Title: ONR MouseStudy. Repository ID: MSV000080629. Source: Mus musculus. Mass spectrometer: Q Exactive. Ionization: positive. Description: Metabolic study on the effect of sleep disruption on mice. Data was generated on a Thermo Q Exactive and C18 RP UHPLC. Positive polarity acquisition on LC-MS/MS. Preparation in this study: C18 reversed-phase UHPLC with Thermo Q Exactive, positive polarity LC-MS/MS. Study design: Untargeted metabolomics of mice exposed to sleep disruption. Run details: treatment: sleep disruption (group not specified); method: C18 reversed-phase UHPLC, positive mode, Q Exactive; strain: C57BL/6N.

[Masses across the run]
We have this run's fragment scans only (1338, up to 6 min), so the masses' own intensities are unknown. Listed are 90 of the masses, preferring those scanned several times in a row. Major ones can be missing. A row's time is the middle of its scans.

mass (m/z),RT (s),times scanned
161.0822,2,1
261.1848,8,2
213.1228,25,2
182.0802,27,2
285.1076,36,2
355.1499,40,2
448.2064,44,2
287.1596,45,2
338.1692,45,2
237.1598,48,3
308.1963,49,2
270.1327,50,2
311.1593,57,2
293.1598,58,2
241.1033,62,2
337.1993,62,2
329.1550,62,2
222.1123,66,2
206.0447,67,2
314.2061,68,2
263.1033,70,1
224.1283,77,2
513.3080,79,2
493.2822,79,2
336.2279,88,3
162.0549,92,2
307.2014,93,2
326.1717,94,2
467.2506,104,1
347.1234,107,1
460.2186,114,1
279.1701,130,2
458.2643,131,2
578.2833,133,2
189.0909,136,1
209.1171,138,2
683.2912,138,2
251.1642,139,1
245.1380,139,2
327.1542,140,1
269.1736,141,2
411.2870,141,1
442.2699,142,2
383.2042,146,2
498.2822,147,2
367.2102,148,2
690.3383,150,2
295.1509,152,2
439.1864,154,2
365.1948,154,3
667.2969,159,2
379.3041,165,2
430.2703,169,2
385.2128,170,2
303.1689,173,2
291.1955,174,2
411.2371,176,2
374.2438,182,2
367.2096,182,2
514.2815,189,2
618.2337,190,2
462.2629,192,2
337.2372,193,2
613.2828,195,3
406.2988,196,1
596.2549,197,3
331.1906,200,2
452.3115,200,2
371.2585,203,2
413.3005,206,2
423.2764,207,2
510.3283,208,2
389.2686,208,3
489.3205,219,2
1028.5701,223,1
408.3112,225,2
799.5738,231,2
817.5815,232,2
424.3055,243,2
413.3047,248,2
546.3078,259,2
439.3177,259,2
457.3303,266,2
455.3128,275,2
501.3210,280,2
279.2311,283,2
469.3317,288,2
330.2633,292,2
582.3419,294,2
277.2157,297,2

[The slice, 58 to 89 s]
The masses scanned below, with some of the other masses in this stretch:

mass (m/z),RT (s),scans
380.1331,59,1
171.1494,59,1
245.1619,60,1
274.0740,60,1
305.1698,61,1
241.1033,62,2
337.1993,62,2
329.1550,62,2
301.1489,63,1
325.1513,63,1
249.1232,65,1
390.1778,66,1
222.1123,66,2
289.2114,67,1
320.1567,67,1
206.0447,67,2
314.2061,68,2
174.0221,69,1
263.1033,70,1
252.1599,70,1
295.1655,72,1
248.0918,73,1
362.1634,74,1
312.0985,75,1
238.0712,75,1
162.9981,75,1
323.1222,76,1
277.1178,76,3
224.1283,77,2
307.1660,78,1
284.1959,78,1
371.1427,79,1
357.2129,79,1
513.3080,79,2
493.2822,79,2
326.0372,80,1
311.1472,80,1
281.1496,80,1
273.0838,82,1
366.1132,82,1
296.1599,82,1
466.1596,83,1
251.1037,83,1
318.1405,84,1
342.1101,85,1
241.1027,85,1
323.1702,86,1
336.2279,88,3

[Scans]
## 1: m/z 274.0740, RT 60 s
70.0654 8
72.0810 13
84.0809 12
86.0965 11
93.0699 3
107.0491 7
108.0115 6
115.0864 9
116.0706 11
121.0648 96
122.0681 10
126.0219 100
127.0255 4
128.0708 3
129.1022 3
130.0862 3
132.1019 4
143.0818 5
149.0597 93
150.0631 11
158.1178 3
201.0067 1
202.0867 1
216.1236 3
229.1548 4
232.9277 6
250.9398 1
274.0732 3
Ion C11H16NO5S+, likely [M+H]+ of C11H15NO5S; structure open. Likely class: Fatty Acyls.
Chance of each structure for C11H15NO5S [M+H]+: 0.19 O=C(CCc1cccc(O)c1)NCCS(=O)(=O)O (in silico) | 0.81 none of these
Peak assignments: m/z 274.0732 C11H16NO5S+ precursor | m/z 149.0597 C9H9O2+ (loss of C2H7NO3S) | m/z 126.0219 C2H8NO3S+ (loss of C9H8O2) | m/z 121.0648 C8H9O+ (loss of C3H7NO4S) | m/z 116.0706 C5H10NO2+ (loss of C6H6O3S) | m/z 108.0115 C2H6NO2S+ (loss of C9H10O3) | m/z 107.0491 C7H7O+ (loss of C4H9NO4S) | m/z 86.0965 C5H12N+ (loss of C6H4O5S) | m/z 84.0809 C5H10N+ (loss of C6H6O5S) | m/z 72.0810 C4H10N+ | m/z 70.0654 C4H8N+

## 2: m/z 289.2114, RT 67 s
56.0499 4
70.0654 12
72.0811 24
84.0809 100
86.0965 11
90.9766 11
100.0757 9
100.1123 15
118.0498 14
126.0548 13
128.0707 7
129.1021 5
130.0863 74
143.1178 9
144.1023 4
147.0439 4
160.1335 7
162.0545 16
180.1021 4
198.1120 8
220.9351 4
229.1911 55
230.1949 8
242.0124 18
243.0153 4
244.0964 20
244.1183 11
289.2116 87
Ion C14H29N2O4+, likely [M+H]+ of C14H28N2O4; structure open. Likely class: Carboxylic acids and derivatives.
Peak assignments: m/z 289.2116 C14H29N2O4+ precursor | m/z 229.1911 C12H25N2O2+ (loss of C2H4O2) | m/z 160.1335 C8H18NO2+ (loss of C6H11NO2) | m/z 143.1178 C7H15N2O+ (loss of C7H14O3) | m/z 130.0863 C6H12NO2+ (loss of C8H17NO2) | m/z 129.1021 C6H13N2O+ (loss of C8H16O3) | m/z 128.0707 C6H10NO2+ (loss of C8H19NO2) | m/z 126.0548 C6H8NO2+ | m/z 118.0498 C4H8NO3+ (loss of C10H21NO) | m/z 100.1123 C6H14N+ (loss of C8H15NO4) | m/z 100.0757 C5H10NO+ (loss of C9H19NO3) | m/z 86.0965 C5H12N+ | m/z 84.0809 C5H10N+ | m/z 72.0811 C4H10N+ | m/z 70.0654 C4H8N+

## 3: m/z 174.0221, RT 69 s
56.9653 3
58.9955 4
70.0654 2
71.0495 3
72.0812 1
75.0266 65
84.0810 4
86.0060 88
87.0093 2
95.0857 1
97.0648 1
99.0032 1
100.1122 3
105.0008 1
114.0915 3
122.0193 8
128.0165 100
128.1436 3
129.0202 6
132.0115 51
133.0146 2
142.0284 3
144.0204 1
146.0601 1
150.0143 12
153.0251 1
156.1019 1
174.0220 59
Ion C6H8NO3S+, likely [M+H]+ of C6H7NO3S; structure open.
Chance of each structure for C6H7NO3S [M+H]+: 0.17 CC(=O)C1=NC(C(=O)O)CS1 (in silico) | 0.11 7-oxo-4-thia-1-azabicyclo[3.2.0]heptane-2-carboxylic acid, O=C(O)C1CSC2CC(=O)N21 | 0.04 7-oxo-4-thia-1-azabicyclo[3.2.0]heptane-3-carboxylic acid, O=C(O)C1CN2C(=O)CC2S1 | 0.68 none of these
Peak assignments: m/z 174.0220 C6H8NO3S+ precursor | m/z 132.0115 C4H6NO2S+ (loss of C2H2O) | m/z 128.0165 C5H6NOS+ (loss of CH2O2) | m/z 86.0060 C3H4NS+ (loss of C3H4O3) | m/z 75.0266 C3H7S+ (loss of C3HNO3)

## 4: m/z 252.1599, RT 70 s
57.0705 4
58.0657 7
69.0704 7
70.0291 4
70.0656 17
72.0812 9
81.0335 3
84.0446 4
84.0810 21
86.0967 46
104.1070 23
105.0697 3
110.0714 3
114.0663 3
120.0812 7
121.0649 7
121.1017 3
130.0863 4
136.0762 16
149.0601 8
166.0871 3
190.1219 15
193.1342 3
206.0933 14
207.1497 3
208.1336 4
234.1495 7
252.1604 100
Ion formula probably C14H22NO3+.
Peak assignments: m/z 252.1604 C14H22NO3+ precursor | m/z 234.1495 C14H20NO2+ (loss of H2O) | m/z 208.1336 C12H18NO2+ (loss of C2H4O) | m/z 206.0933 C12H14O3+• | m/z 190.1219 C12H16NO+ (loss of C2H6O2) | m/z 166.0871 C9H12NO2+ (loss of C5H10O) | m/z 149.0601 C9H9O2+ (loss of C5H13NO) | m/z 136.0762 C8H10NO+ (loss of C6H12O2) | m/z 130.0863 C6H12NO2+ (loss of C8H10O) | m/z 121.0649 C8H9O+ (loss of C6H13NO2) | m/z 120.0812 C8H10N+ (loss of C6H12O3) | m/z 105.0697 C8H9+ (loss of C6H13NO3) | m/z 104.1070 C5H14NO+ (loss of C9H8O2) | m/z 86.0967 C5H12N+ (loss of C9H10O3) | m/z 84.0810 C5H10N+ (loss of C9H12O3) | m/z 84.0446 C4H6NO+ (loss of C10H16O2) | m/z 81.0335 C5H5O+ (loss of C9H17NO2) | m/z 72.0812 C4H10N+ (loss of C10H12O3) | m/z 70.0656 C4H8N+ (loss of C10H14O3) | m/z 70.0291 C3H4NO+ (loss of C11H18O2) | m/z 69.0704 C5H9+ (loss of C9H13NO3) | m/z 58.0657 C3H8N+ (loss of C11H14O3) | m/z 57.0705 C4H9+ (loss of C10H13NO3)

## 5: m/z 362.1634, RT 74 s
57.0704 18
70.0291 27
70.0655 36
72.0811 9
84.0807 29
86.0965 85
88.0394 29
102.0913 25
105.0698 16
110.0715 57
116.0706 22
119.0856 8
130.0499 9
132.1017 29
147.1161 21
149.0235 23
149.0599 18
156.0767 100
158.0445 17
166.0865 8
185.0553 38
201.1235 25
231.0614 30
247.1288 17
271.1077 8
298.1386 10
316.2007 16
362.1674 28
Small ions: 147.1161 C11H15+, 130.0499 C5H8NO3+, 119.0856 C9H11+, 116.0706 C5H10NO2+, 105.0698 C8H9+, 88.0394 C3H6NO2+, 86.0965 C5H12N+, 84.0807 C5H10N+, 72.0811 C4H10N+, 70.0655 C4H8N+, 70.0291 C3H4NO+, 57.0704 C4H9+. No confident formula. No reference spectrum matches.

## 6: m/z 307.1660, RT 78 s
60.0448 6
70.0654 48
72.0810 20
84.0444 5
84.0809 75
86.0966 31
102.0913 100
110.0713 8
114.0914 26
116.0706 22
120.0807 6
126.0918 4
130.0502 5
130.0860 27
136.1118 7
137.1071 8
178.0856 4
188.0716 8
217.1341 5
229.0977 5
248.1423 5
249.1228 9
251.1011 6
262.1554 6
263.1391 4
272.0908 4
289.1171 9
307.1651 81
Ion formula probably C16H23N2O4+. This spectrum alone may not be enough to confirm it.
Peak assignments: m/z 307.1651 C16H23N2O4+ precursor | m/z 263.1391 C14H19N2O3+ (loss of C2H4O) | m/z 251.1011 C12H15N2O4+ (loss of C4H8) | m/z 249.1228 C13H17N2O3+ (loss of C3H6O) | m/z 229.0977 C13H13N2O2+ | m/z 217.1341 C13H17N2O+ (loss of C3H6O3) | m/z 188.0716 C11H10NO2+ (loss of C5H13NO2) | m/z 178.0856 C10H12NO2+ (loss of C6H11NO2) | m/z 137.1071 C8H13N2+ (loss of C8H10O4) | m/z 136.1118 C9H14N+ (loss of C7H9NO4) | m/z 130.0860 C6H12NO2+ (loss of C10H11NO2) | m/z 130.0502 C5H8NO3+ (loss of C11H15NO) | m/z 126.0918 C7H12NO+ (loss of C9H11NO3) | m/z 120.0807 C8H10N+ (loss of C8H13NO4) | m/z 116.0706 C5H10NO2+ (loss of C11H13NO2) | m/z 114.0914 C6H12NO+ (loss of C10H11NO3) | m/z 102.0913 C5H12NO+ | m/z 86.0966 C5H12N+ | m/z 84.0809 C5H10N+ | m/z 84.0444 C4H6NO+ | m/z 72.0810 C4H10N+ | m/z 70.0654 C4H8N+ | m/z 60.0448 C2H6NO+

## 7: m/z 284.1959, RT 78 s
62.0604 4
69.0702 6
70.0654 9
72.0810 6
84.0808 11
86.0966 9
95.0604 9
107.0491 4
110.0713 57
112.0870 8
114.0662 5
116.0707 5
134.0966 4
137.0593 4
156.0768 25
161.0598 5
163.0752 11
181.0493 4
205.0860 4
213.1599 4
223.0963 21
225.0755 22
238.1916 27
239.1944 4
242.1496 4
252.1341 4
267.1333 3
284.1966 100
Ion C14H26N3O3+, likely [M+H]+ of C14H25N3O3; structure open. Likely class: Carboxylic acids and derivatives.
Chance of each structure for C14H25N3O3 [M+H]+: 0.13 CCCCCCCC(O)NC(Cc1cnc[nH]1)C(=O)O (in silico) | 0.87 none of these
Peak assignments: m/z 284.1966 C14H26N3O3+ precursor | m/z 242.1496 C11H20N3O3+ (loss of C3H6) | m/z 238.1916 C13H24N3O+ (loss of CH2O2) | m/z 213.1599 C11H21N2O2+ (loss of C3H5NO) | m/z 156.0768 C6H10N3O2+ (loss of C8H16O) | m/z 137.0593 C8H9O2+ (loss of C6H17N3O) | m/z 134.0966 C9H12N+ (loss of C5H14N2O3) | m/z 116.0707 C5H10NO2+ (loss of C9H16N2O) | m/z 114.0662 C4H8N3O+ (loss of C10H18O2) | m/z 112.0870 C5H10N3+ (loss of C9H16O3) | m/z 110.0713 C5H8N3+ (loss of C9H18O3) | m/z 107.0491 C7H7O+ (loss of C7H19N3O2) | m/z 95.0604 C5H7N2+ (loss of C9H19NO3) | m/z 86.0966 C5H12N+ (loss of C9H14N2O3) | m/z 84.0808 C5H10N+ | m/z 72.0810 C4H10N+ | m/z 70.0654 C4H8N+ | m/z 69.0702 C5H9+ | m/z 62.0604 C2H8NO+

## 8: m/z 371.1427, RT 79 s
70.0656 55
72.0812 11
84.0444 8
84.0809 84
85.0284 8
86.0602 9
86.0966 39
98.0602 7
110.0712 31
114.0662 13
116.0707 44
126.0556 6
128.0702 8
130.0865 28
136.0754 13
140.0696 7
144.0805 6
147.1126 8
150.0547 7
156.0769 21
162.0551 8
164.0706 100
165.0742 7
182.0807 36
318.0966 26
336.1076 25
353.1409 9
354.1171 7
Small ions: 147.1126 C6H15N2O2+, 144.0805 C10H10N+, 130.0865 C6H12NO2+, 126.0556 C6H8NO2+, 116.0707 C5H10NO2+, 86.0966 C5H12N+, 86.0602 C4H8NO+, 85.0284 C4H5O2+, 84.0809 C5H10N+, 84.0444 C4H6NO+, 72.0812 C4H10N+, 70.0656 C4H8N+. No confident formula. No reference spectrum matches.

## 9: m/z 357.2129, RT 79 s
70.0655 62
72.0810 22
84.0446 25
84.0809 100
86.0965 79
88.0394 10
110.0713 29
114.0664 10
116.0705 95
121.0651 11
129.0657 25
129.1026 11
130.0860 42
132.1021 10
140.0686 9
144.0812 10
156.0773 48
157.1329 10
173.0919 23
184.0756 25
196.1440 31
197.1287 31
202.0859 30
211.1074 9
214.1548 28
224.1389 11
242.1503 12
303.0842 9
Ion C16H29N4O5+, likely [M+H]+ of C16H28N4O5; structure open. Likely class: Carboxylic acids and derivatives. This scan alone may not settle the call.
Chance of each structure for C16H28N4O5 [M+H]+: 0.12 Gln-Ile-Pro, CCC(C)C(NC(=O)C(N)CCC(N)=O)C(=O)N1CCCC1C(=O)O | 0.06 Gln-Leu-Pro, CC(C)CC(NC(=O)C(N)CCC(N)=O)C(=O)N1CCCC1C(=O)O | 0.82 none of these
Peak assignments: m/z 242.1503 C11H20N3O3+ (loss of C5H9NO2) | m/z 224.1389 C11H18N3O2+ (loss of C5H11NO3) | m/z 214.1548 C10H20N3O2+ (loss of C6H9NO3) | m/z 211.1074 C10H15N2O3+ (loss of C6H14N2O2) | m/z 197.1287 C10H17N2O2+ (loss of C6H12N2O3) | m/z 196.1440 C10H18N3O+ (loss of C6H11NO4) | m/z 184.0756 C12H10NO+ | m/z 173.0919 C7H13N2O3+ (loss of C9H16N2O2) | m/z 157.1329 C8H17N2O+ | m/z 156.0773 C6H10N3O2+ | m/z 144.0812 C10H10N+ | m/z 132.1021 C6H14NO2+ | m/z 130.0860 C6H12NO2+ | m/z 129.1026 C6H13N2O+ | m/z 129.0657 C5H9N2O2+ | m/z 121.0651 C8H9O+ | m/z 116.0705 C5H10NO2+ | m/z 114.0664 C4H8N3O+ | m/z 110.0713 C5H8N3+ | m/z 88.0394 C3H6NO2+ | m/z 86.0965 C5H12N+ | m/z 84.0809 C5H10N+ | m/z 84.0446 C4H6NO+ | m/z 72.0810 C4H10N+ | m/z 70.0655 C4H8N+

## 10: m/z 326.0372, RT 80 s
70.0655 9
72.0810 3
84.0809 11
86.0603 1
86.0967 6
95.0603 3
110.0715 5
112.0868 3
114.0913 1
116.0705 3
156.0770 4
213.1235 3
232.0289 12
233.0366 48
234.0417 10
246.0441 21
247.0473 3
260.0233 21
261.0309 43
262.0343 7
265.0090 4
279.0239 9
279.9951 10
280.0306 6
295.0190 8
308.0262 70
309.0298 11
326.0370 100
[M+H]+ of C11H11N5O3S2, probably Urothion, CSc1c(C(O)CO)sc2nc3nc(N)[nH]c(=O)c3nc12. Likely class: Pteridines and derivatives.
Chance of each structure for C11H11N5O3S2 [M+H]+: 0.77 Urothion, CSc1c(C(O)CO)sc2nc3nc(N)[nH]c(=O)c3nc12 | 0.23 none of these
Peak assignments: m/z 326.0370 C11H12N5O3S2+ precursor | m/z 308.0262 C11H10N5O2S2+ (loss of H2O) | m/z 295.0190 C10H9N5O2S2+• | m/z 280.0306 C10H10N5OS2+ (loss of CH2O2) | m/z 279.9951 C9H6N5O2S2+ (loss of C2H6O) | m/z 279.0239 C10H9N5OS2+• | m/z 261.0309 C10H7N5O2S+• | m/z 260.0233 C10H6N5O2S+ | m/z 246.0441 C10H8N5OS+ (loss of CH4O2S) | m/z 232.0289 C9H6N5OS+ (loss of C2H6O2S) | m/z 110.0715 C5H8N3+ | m/z 95.0603 C5H7N2+ | m/z 70.0655 C4H8N+

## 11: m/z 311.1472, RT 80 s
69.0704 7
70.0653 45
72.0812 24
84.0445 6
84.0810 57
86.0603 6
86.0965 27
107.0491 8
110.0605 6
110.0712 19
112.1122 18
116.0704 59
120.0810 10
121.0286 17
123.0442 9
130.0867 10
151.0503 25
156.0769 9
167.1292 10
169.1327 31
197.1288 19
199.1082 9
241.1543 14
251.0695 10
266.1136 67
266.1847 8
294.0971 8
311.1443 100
Small ions: 130.0867 C6H12NO2+, 120.0810 C8H10N+, 116.0704 C5H10NO2+, 112.1122 C7H14N+, 110.0605 C6H8NO+, 86.0965 C5H12N+, 86.0603 C4H8NO+, 84.0810 C5H10N+, 84.0445 C4H6NO+, 72.0812 C4H10N+, 70.0653 C4H8N+, 69.0704 C5H9+. No confident formula. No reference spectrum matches.

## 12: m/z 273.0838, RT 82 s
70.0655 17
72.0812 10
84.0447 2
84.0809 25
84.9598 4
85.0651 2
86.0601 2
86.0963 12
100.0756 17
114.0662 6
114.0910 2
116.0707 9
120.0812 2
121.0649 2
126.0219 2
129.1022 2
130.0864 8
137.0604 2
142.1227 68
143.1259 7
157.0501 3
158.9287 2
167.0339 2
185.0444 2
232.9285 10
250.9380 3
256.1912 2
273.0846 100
Ion formula C12H14N2NaO4+; adduct and structure open. Another ion of the same compound would help confirm this.

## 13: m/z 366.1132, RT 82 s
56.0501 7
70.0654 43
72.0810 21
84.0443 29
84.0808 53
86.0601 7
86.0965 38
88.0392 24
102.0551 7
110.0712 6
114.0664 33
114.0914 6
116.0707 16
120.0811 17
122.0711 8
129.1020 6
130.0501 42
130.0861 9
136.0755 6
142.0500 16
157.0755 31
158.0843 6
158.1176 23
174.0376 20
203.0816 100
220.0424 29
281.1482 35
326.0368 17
Small ions: 157.0755 C10H9N2+, 142.0500 C6H8NO3+, 130.0501 C5H8NO3+, 122.0711 C6H8N3+, 120.0811 C8H10N+, 116.0707 C5H10NO2+, 102.0551 C4H8NO2+, 88.0392 C3H6NO2+, 86.0965 C5H12N+, 86.0601 C4H8NO+, 84.0808 C5H10N+, 84.0443 C4H6NO+, 72.0810 C4H10N+, 70.0654 C4H8N+, 56.0501 C3H6N+. Formula candidates: C12H20N3O10+ 0.19. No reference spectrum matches.

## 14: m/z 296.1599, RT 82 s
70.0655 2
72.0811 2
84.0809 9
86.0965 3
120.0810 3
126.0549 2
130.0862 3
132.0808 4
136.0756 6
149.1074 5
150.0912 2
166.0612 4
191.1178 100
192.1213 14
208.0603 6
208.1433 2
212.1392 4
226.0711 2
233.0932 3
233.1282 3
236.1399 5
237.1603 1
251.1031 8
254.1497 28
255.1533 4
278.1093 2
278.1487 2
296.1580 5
Ion formula probably C14H22N3O4+.
Chance of each structure for C14H18N2O4 [M+NH4]+: 0.15 2-(2-acetamidopropanoylamino)-3-phenylpropanoic acid, CC(=O)NC(C)C(=O)NC(Cc1ccccc1)C(=O)O | 0.85 none of these
Peak assignments: m/z 296.1580 C14H22N3O4+ precursor | m/z 254.1497 C12H20N3O3+ (loss of C2H2O) | m/z 251.1031 C12H15N2O4+ (loss of C2H7N) | m/z 236.1399 C12H18N3O2+ (loss of C2H4O2) | m/z 212.1392 C10H18N3O2+ (loss of C4H4O2) | m/z 208.0603 C10H10NO4+ (loss of C4H12N2) | m/z 191.1178 C11H15N2O+ (loss of C3H7NO3) | m/z 166.0612 C7H8N3O2+ (loss of C7H14O2) | m/z 149.1074 C9H13N2+ (loss of C5H9NO4) | m/z 136.0756 C8H10NO+ (loss of C6H12N2O3) | m/z 84.0809 C5H10N+

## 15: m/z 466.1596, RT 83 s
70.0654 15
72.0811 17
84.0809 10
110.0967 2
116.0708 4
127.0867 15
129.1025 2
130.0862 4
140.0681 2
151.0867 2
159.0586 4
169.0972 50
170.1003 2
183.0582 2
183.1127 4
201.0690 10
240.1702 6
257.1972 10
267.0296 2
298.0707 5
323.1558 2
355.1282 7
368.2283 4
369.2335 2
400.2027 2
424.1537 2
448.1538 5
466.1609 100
Small ions: 116.0708 C5H10NO2+, 84.0809 C5H10N+, 72.0811 C4H10N+, 70.0654 C4H8N+. No confident formula. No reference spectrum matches.

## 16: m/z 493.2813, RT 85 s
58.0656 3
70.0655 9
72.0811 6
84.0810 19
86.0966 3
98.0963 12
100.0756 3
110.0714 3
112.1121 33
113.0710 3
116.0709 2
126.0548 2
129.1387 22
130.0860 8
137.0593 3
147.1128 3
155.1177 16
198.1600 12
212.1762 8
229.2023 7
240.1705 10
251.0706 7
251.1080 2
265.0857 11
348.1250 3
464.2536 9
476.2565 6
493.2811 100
[M+H]+ of C28H36N4O4; a weak lead is O=C1C2c3cc(ccc3OC2c2ccc(O)cc2)C2CC(O)=NCCCN1CCCCNCCCN2 or something close to it. Likely class: 2-arylbenzofuran flavonoids.
Chance of each structure for C28H36N4O4 [M+H]+: 0.36 O=C1C2c3cc(ccc3OC2c2ccc(O)cc2)C2CC(O)=NCCCN1CCCCNCCCN2 | 0.12 O=C1CC2NCCCNCCCCN(CCCN1)C(=O)C1c3c(cccc32)OC1c1ccc(O)cc1 | 0.09 O=C1CC2NCCCNCCCCN(CCCN1)C(=O)C=Cc1ccc(O)c(c1)Oc1ccc2cc1 | 0.06 O=C1CC2NCCCCNCCCN(CCCN1)C(=O)C1c3cc2ccc3OC1c1ccc(O)cc1 | 0.37 none of these
Peak assignments: m/z 493.2811 C28H37N4O4+ precursor | m/z 476.2565 C28H34N3O4+ (loss of NH3) | m/z 464.2536 C27H34N3O4+ (loss of CH3N) | m/z 348.1250 C21H18NO4+ (loss of C7H19N3) | m/z 265.0857 C17H13O3+ | m/z 251.1080 C17H15O2+ | m/z 251.0706 C16H11O3+ | m/z 240.1705 C12H22N3O2+ | m/z 229.2023 C11H25N4O+ | m/z 212.1762 C11H22N3O+ | m/z 198.1600 C10H20N3O+ | m/z 155.1177 C8H15N2O+ | m/z 147.1128 C6H15N2O2+ | m/z 137.0593 C8H9O2+ | m/z 130.0860 C6H12NO2+ | m/z 129.1387 C7H17N2+ | m/z 126.0548 C6H8NO2+ | m/z 116.0709 C5H10NO2+ | m/z 113.0710 C5H9N2O+ | m/z 112.1121 C7H14N+ | m/z 110.0714 C5H8N3+ | m/z 100.0756 C5H10NO+ | m/z 98.0963 C6H12N+ | m/z 86.0966 C5H12N+ | m/z 84.0810 C5H10N+ | m/z 72.0811 C4H10N+ | m/z 70.0655 C4H8N+ | m/z 58.0656 C3H8N+

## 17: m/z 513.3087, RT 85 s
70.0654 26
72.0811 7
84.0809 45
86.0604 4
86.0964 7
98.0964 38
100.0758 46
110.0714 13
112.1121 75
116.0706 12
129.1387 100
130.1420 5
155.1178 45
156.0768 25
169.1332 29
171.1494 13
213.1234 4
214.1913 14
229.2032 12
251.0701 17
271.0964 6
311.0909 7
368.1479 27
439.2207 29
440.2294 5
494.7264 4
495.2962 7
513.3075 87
Small ions: 129.1387 C7H17N2+, 116.0706 C5H10NO2+, 112.1121 C7H14N+, 98.0964 C6H12N+, 86.0964 C5H12N+, 84.0809 C5H10N+, 72.0811 C4H10N+, 70.0654 C4H8N+. No confident formula. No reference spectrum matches.

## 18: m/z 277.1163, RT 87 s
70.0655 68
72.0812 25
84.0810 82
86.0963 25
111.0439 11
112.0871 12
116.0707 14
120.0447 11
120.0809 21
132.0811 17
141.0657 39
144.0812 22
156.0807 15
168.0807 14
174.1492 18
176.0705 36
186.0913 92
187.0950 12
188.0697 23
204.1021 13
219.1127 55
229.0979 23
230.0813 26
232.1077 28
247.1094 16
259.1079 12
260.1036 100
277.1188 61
Ion C14H17N2O4+, likely [M+H]+ of C14H16N2O4; structure open.
Peak assignments: m/z 277.1188 C14H17N2O4+ precursor | m/z 259.1079 C14H15N2O3+ (loss of H2O) | m/z 230.0813 C13H12NO3+ (loss of CH5NO) | m/z 229.0979 C13H13N2O2+ (loss of CH4O2) | m/z 219.1127 C12H15N2O2+ (loss of C2H2O2) | m/z 204.1021 C12H14NO2+ (loss of C2H3NO2) | m/z 188.0697 C11H10NO2+ (loss of C3H7NO2) | m/z 186.0913 C12H12NO+ (loss of C2H5NO3) | m/z 176.0705 C10H10NO2+ (loss of C4H7NO2) | m/z 168.0807 C12H10N+ (loss of C2H7NO4) | m/z 156.0807 C11H10N+ (loss of C3H7NO4) | m/z 144.0812 C10H10N+ (loss of C4H7NO4) | m/z 141.0657 C6H9N2O2+ (loss of C8H8O2) | m/z 132.0811 C9H10N+ (loss of C5H7NO4) | m/z 120.0809 C8H10N+ (loss of C6H7NO4) | m/z 120.0447 C7H6NO+ (loss of C7H11NO3) | m/z 116.0707 C5H10NO2+ (loss of C9H7NO2) | m/z 111.0439 C6H7O2+ (loss of C8H10N2O2) | m/z 86.0963 C5H12N+ (loss of C9H5NO4) | m/z 84.0810 C5H10N+ (loss of C9H7NO4) | m/z 72.0812 C4H10N+ | m/z 70.0655 C4H8N+

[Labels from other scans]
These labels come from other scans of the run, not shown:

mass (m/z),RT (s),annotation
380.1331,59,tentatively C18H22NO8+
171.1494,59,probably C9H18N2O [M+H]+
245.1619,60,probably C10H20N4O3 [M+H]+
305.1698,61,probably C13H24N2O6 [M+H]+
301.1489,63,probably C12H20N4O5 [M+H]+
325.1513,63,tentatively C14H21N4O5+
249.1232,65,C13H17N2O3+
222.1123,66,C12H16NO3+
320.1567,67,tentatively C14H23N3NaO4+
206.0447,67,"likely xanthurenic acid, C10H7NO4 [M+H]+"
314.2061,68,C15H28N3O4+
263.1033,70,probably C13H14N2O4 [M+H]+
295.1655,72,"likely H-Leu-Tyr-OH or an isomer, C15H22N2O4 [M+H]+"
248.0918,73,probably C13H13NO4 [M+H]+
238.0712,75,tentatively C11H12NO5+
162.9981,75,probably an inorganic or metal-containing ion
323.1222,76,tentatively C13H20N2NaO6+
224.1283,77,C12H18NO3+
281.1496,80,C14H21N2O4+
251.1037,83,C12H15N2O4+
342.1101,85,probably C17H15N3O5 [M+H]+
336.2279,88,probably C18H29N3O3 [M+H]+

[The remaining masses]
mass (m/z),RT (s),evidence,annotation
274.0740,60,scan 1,probably C11H15NO5S [M+H]+
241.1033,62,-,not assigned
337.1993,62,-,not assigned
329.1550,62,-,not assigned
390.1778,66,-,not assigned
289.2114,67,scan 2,probably C14H28N2O4 [M+H]+
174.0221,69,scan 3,probably C6H7NO3S [M+H]+
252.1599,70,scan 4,tentatively C14H22NO3+
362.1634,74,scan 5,not assigned
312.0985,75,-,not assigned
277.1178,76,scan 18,probably C14H16N2O4 [M+H]+
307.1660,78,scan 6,tentatively C16H23N2O4+
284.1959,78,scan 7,probably C14H25N3O3 [M+H]+
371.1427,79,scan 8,not assigned
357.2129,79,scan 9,probably C16H28N4O5 [M+H]+
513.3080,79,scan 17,not assigned
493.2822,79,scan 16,"tentatively O=C1C2c3cc(ccc3OC2c2ccc(O)cc2)C2CC(O)=NCCCN1CCCCNCCCN2 or an isomer, C28H36N4O4 [M+H]+"
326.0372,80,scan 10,"likely Urothion, C11H11N5O3S2 [M+H]+"
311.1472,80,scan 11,not assigned
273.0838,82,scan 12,probably C12H14N2NaO4+
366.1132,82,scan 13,not assigned
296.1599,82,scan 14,tentatively C14H22N3O4+
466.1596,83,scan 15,not assigned
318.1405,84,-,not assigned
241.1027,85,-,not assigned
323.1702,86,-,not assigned